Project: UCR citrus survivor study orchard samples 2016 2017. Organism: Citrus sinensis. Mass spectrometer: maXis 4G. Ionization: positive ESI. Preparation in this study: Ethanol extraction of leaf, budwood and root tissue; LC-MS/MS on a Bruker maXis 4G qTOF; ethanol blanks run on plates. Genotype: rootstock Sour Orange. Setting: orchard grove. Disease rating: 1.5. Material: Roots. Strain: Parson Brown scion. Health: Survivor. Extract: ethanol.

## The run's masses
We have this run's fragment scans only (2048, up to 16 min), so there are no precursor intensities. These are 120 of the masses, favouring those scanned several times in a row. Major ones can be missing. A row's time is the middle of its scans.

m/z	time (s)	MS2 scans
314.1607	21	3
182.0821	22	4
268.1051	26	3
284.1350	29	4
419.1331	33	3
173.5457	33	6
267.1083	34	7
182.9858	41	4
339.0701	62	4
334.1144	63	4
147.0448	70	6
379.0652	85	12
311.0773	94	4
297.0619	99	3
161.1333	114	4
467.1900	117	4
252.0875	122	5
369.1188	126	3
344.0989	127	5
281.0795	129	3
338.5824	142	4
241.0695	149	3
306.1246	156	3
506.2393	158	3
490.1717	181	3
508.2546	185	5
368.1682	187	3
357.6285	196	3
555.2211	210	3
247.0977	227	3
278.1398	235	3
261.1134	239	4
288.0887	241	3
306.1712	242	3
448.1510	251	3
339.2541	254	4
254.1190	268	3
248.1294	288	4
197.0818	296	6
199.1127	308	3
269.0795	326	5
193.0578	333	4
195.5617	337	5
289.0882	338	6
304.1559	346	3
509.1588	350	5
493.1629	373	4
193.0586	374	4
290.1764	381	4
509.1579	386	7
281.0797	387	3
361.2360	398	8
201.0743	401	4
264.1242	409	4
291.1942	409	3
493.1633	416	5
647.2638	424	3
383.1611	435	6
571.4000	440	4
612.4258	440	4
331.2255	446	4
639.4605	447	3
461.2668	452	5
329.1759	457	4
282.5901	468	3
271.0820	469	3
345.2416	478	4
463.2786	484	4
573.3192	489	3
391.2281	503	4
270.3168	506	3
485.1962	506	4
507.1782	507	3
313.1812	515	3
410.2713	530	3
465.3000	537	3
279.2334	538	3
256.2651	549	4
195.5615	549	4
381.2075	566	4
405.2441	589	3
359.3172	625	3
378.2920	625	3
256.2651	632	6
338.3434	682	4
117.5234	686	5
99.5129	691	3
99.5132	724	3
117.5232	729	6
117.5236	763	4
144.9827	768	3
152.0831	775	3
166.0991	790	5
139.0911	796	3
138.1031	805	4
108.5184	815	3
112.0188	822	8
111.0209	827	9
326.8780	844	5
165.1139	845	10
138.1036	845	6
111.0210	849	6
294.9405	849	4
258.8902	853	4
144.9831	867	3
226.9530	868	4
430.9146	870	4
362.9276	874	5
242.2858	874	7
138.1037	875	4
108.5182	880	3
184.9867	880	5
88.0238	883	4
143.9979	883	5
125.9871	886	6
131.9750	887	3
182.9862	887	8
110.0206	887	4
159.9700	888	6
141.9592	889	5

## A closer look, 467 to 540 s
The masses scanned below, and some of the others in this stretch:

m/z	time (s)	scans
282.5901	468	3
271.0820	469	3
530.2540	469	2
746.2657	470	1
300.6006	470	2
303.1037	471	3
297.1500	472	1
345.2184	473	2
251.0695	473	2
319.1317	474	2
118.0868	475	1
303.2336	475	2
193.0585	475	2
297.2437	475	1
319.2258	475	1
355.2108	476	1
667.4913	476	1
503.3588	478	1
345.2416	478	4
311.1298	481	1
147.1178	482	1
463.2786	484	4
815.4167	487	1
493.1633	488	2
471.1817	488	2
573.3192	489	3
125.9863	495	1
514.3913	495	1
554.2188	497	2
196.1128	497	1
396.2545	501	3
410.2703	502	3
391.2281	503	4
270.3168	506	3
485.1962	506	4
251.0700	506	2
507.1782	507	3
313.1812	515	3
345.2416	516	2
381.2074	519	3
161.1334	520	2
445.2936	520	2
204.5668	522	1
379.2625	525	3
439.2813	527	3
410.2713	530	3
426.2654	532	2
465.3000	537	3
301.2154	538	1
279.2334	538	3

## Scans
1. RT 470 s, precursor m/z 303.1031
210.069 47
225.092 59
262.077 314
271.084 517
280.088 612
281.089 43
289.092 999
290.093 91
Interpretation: Likely metal adduct ion.

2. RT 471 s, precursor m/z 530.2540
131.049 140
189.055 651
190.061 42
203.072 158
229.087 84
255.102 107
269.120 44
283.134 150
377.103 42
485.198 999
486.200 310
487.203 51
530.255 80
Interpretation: Losses from the precursor: C2H7N to 485.198. Candidate ion formulas, none certain: C25H41NO9P+ 0.10. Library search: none.

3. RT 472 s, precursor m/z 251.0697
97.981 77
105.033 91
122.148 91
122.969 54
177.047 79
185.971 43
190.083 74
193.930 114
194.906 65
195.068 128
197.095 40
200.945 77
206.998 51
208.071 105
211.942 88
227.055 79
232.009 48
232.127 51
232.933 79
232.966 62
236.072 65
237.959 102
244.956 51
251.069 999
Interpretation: Ion formula probably C14H12NaO3+. Another ion of the same compound would help confirm this.

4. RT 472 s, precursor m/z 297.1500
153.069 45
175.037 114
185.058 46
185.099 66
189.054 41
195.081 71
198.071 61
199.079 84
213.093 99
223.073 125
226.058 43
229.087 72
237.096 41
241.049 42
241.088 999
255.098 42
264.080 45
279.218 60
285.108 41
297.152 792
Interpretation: Ion C19H21O3+, likely [M+H]+ of C19H20O3; structure open.
Candidates for C19H20O3 [M+H]+, with the chance of each: CC(C)=CCc1cc2cc3c(cc2oc1=O)OC(C)(C)C=C3 0.14 | CC(C)=CCc1c2c(cc3ccc(=O)oc13)C=CC(C)(C)O2 0.08 | other 0.78
Fragment ions: 153.069: C12H9+ | 185.099: C13H13O+ | 189.054: C11H9O3+ | 195.081: C14H11O+ | 213.093: C14H13O2+ (C5H8O lost) | 229.087: C14H13O3+ (C5H8 lost) | 241.088: C15H13O3+ (C4H8 lost) | 297.152: C19H21O3+ precursor

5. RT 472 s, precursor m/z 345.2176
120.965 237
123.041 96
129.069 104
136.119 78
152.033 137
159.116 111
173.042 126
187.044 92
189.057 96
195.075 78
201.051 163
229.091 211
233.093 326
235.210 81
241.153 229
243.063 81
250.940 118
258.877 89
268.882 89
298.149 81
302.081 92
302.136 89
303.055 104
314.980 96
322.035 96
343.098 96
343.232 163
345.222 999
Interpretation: Ion formula probably C16H35NaO4P+. This scan alone may not settle the call.

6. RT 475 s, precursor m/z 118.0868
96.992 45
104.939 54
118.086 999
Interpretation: The ion is C5H12NO2+.

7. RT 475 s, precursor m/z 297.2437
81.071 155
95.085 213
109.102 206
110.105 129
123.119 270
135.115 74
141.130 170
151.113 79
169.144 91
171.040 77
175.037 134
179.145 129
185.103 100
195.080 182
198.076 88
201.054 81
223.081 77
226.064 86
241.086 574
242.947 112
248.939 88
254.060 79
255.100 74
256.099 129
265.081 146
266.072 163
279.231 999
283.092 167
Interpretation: Ion formula probably C18H33O3+.

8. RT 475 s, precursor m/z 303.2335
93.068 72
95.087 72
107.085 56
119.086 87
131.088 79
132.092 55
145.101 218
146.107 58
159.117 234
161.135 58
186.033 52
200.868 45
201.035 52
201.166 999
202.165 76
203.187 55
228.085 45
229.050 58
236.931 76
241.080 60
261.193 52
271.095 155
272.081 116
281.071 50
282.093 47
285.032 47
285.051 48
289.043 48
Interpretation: Ion formula probably C20H31O2+.
Fragment ions: 95.087: C7H11+ | 107.085: C8H11+ | 119.086: C9H11+ | 145.101: C11H13+ | 159.117: C12H15+ | 161.135: C12H17+ | 201.166: C15H21+

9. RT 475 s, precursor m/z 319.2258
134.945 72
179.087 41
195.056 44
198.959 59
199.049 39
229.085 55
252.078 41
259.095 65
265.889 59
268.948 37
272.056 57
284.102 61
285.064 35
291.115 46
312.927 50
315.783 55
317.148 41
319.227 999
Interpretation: Ion formula probably C18H32NaO3+. Another ion of the same compound would help confirm this.

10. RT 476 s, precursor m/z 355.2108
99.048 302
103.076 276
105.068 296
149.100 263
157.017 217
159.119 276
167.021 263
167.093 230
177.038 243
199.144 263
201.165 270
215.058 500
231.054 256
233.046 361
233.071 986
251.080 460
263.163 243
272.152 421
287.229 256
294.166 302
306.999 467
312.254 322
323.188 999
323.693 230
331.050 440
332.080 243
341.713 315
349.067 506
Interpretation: Losses from the precursor: CH4O to 323.188. Small ions: 159.119 C12H15+. No confident formula. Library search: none.

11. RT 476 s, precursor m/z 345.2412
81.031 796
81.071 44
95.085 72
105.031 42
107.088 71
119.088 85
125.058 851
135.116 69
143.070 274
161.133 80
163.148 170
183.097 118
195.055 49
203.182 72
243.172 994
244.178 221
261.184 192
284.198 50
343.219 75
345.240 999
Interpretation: Ion C20H34NaO3+, likely [M+Na]+ of C20H34O3; structure open.
Candidates for C20H34O3 [M+Na]+, with the chance of each: CC(C)CC(=O)OC1CC2(C)OC(C)(C)C1CC1C(C)CCC12 0.11 | CC1=CCC2(C)CCC(O)(C(C)C)C2C(OC(=O)CC(C)C)C1 0.05 | CCC(C)C(=O)OC(C)(C)C12CC3CC(C1)C(C(C)(C)O)(C3)C2 0.04 | other 0.80
Fragment ions: 81.031: C3H6NaO+ | 81.071: C6H9+ | 95.085: C7H11+ | 105.031: C5H6NaO+ | 125.058: C5H10NaO2+ | 143.070: C5H12NaO3+ | 161.133: C12H17+ | 203.182: C15H23+ | 243.172: C15H24NaO+ | 261.184: C15H26NaO2+ (C5H8O lost) | 345.240: C20H34NaO3+ precursor

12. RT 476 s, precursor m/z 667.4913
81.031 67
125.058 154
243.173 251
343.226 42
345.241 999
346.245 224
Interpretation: Elutes with scan 11, and the two masses fit one molecule, C20H34O3, as [M+Na]+ there and [2M+Na]+ here. So this ion is probably C40H68NaO6+.
Fragment ions: 81.031: C3H6NaO+ | 125.058: C5H10NaO2+ | 243.173: C15H24NaO+ | 345.241: C20H34NaO3+

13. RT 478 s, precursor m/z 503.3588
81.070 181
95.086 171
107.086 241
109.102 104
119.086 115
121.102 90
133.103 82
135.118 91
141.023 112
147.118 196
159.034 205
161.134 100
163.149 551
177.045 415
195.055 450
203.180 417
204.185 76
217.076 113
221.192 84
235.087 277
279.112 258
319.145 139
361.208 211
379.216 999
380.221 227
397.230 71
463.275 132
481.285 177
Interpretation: Small ions: 163.149 C12H19+, 161.134 C12H17+, 147.118 C11H15+, 135.118 C10H15+, 133.103 C10H13+, 107.086 C8H11+, 95.086 C7H11+, 81.070 C6H9+. No confident formula. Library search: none.

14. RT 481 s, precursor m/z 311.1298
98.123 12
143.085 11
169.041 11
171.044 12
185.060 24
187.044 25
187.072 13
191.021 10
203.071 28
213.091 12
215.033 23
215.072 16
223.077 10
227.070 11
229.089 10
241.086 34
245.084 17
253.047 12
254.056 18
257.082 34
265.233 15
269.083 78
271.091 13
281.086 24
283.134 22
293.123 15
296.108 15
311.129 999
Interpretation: Ion formula probably C19H19O4+. This scan alone may not settle the call.
Fragment ions: 143.085: C11H11+ | 171.044: C11H7O2+ | 185.060: C12H9O2+ | 203.071: C12H11O3+ | 213.091: C14H13O2+ (C5H6O2 lost) | 215.072: C13H11O3+ (C6H8O lost) | 223.077: C15H11O2+ (C4H8O2 lost) | 227.070: C14H11O3+ (C5H8O lost) | 229.089: C14H13O3+ (C5H6O lost) | 241.086: C15H13O3+ (C4H6O lost) | 245.084: C14H13O4+ (C5H6 lost) | 257.082: C15H13O4+ (C4H6 lost) | 269.083: C16H13O4+ (C3H6 lost) | 283.134: C18H19O3+ (CO lost) | 311.129: C19H19O4+ precursor

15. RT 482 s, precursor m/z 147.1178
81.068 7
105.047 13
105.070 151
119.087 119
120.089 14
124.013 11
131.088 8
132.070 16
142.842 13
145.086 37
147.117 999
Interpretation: Ion formula probably C11H15+.
Fragment ions: 105.070: C8H9+ (C3H6 lost) | 119.087: C9H11+ (C2H4 lost) | 131.088: C10H11+ (CH4 lost) | 147.117: C11H15+ precursor

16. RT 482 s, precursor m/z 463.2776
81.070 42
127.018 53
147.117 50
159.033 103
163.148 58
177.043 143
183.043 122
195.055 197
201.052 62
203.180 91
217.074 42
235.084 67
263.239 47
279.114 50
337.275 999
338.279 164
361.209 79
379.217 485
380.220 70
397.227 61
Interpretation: Tentatively CCCCCC=CCC=CCCCCCCCC(=O)OCC(O)COP(=O)(O)OCC or a related isomer (C23H43O7P, [M+H]+). This scan alone may not settle the call.
Fragment ions: 81.070: C6H9+ | 147.117: C11H15+ | 163.148: C12H19+ | 183.043: C5H12O5P+ | 201.052: C5H14O6P+ | 203.180: C15H23+ | 263.239: C18H31O+ | 337.275: C21H37O3+

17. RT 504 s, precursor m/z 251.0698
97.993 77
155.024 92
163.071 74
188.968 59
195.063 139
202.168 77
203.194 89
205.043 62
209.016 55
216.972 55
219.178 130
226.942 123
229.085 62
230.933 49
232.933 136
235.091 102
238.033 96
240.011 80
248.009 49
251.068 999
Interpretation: Ion formula probably C14H12NaO3+. Another ion of the same compound would help confirm this.

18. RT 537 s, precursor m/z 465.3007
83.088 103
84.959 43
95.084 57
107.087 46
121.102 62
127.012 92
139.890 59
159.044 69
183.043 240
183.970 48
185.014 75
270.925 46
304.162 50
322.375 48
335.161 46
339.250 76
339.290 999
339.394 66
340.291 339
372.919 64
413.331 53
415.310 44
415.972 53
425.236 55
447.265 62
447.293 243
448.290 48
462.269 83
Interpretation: Ion C23H46O7P+, likely [M+H]+ of C23H45O7P; structure open. This scan alone may not settle the call.
Candidates for C23H45O7P [M+H]+, with the chance of each: CCCCCCCCC=CCCCCCCCC(=O)OCC(O)COP(=O)(OC)OC 0.23 | CCCCCCCCC=CCCCCCCCC(=O)OCC(O)COP(=O)(O)OCC 0.21 | CCCCCCCCCCCCCCCC=CC(=O)OCC(O)COP(=O)(O)OCC 0.05 | other 0.51
Fragment ions: 107.087: C8H11+ | 121.102: C9H13+ | 183.043: C5H12O5P+ | 339.290: C21H39O3+ | 447.293: C23H44O6P+ (H2O lost)

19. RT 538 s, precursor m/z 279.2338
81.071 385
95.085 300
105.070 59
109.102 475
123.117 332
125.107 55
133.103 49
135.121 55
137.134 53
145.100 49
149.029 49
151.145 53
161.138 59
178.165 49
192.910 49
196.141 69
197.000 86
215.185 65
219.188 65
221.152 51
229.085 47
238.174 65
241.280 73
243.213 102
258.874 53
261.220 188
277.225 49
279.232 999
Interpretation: The ion is C18H31O2+.

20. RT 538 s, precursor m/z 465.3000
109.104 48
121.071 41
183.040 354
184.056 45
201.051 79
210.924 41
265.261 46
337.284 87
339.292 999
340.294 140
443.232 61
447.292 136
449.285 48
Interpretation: Ion C23H46O7P+, likely [M+H]+ of C23H45O7P; structure open. This scan alone may not settle the call.
Candidates for C23H45O7P [M+H]+, with the chance of each: CCCCCCCCC=CCCCCCCCC(=O)OCC(O)COP(=O)(OC)OC 0.23 | CCCCCCCCC=CCCCCCCCC(=O)OCC(O)COP(=O)(O)OCC 0.21 | CCCCCCCCCCCCCCCC=CC(=O)OCC(O)COP(=O)(O)OCC 0.05 | other 0.51
Fragment ions: 339.292: C21H39O3+ | 447.292: C23H44O6P+ (H2O lost)

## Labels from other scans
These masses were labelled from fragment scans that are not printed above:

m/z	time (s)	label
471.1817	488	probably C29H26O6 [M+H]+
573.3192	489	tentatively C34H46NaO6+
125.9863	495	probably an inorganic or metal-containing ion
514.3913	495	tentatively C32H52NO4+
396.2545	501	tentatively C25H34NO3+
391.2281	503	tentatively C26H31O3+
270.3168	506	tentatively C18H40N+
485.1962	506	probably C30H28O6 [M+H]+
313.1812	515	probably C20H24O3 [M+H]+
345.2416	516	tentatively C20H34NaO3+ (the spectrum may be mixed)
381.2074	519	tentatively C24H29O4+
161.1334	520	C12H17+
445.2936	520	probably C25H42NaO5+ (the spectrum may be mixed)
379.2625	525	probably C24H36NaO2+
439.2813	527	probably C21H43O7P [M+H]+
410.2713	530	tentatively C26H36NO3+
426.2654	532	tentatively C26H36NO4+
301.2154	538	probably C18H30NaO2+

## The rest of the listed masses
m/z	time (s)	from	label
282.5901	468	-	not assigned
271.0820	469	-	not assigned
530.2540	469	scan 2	not assigned
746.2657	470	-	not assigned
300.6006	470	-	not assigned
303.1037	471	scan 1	probably a metal adduct ion
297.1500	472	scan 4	probably C19H20O3 [M+H]+
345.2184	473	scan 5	tentatively C16H35NaO4P+
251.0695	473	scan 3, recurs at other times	tentatively C14H12NaO3+ (perhaps background, or a peak's tail)
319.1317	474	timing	probably [M+Na]+ of the molecule that gives 297.1500 (C19H20O3)
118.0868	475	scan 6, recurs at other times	probably C5H12NO2+ (perhaps background, or a peak's tail)
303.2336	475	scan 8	tentatively C20H31O2+
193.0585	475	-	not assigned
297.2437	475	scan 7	tentatively C18H33O3+
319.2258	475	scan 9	tentatively C18H32NaO3+
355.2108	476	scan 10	not assigned
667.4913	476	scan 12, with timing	probably [2M+Na]+ of the molecule that gives 345.2416 (C20H34O3)
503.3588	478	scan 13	not assigned
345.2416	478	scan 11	probably C20H34O3 [M+Na]+
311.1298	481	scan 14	tentatively C19H19O4+
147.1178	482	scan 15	tentatively C11H15+
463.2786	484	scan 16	tentatively CCCCCC=CCC=CCCCCCCCC(=O)OCC(O)COP(=O)(O)OCC or an isomer, C23H43O7P [M+H]+
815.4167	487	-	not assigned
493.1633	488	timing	probably [M+Na]+ of the molecule that gives 471.1817 (C29H26O6)
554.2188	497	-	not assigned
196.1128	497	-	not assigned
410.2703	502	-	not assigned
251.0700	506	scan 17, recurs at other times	tentatively C14H12NaO3+ (perhaps background, or a peak's tail)
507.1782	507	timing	probably [M+Na]+ of the molecule that gives 485.1962 (C30H28O6)
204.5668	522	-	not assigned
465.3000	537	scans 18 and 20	probably C23H45O7P [M+H]+
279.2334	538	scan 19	probably C18H31O2+

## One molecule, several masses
- At 472 s, 2 masses probably come from one molecule, C19H20O3: 297.1500 [M+H]+ and 319.1317 [M+Na]+.
- At 478 s, 2 masses probably come from one molecule, C20H34O3: 345.2416 [M+Na]+ and 667.4913 [2M+Na]+.
- At 488 s, 2 masses probably come from one molecule, C29H26O6: 471.1817 [M+H]+ and 493.1633 [M+Na]+.
- At 506 s, 2 masses probably come from one molecule, C30H28O6: 485.1962 [M+H]+ and 507.1782 [M+Na]+.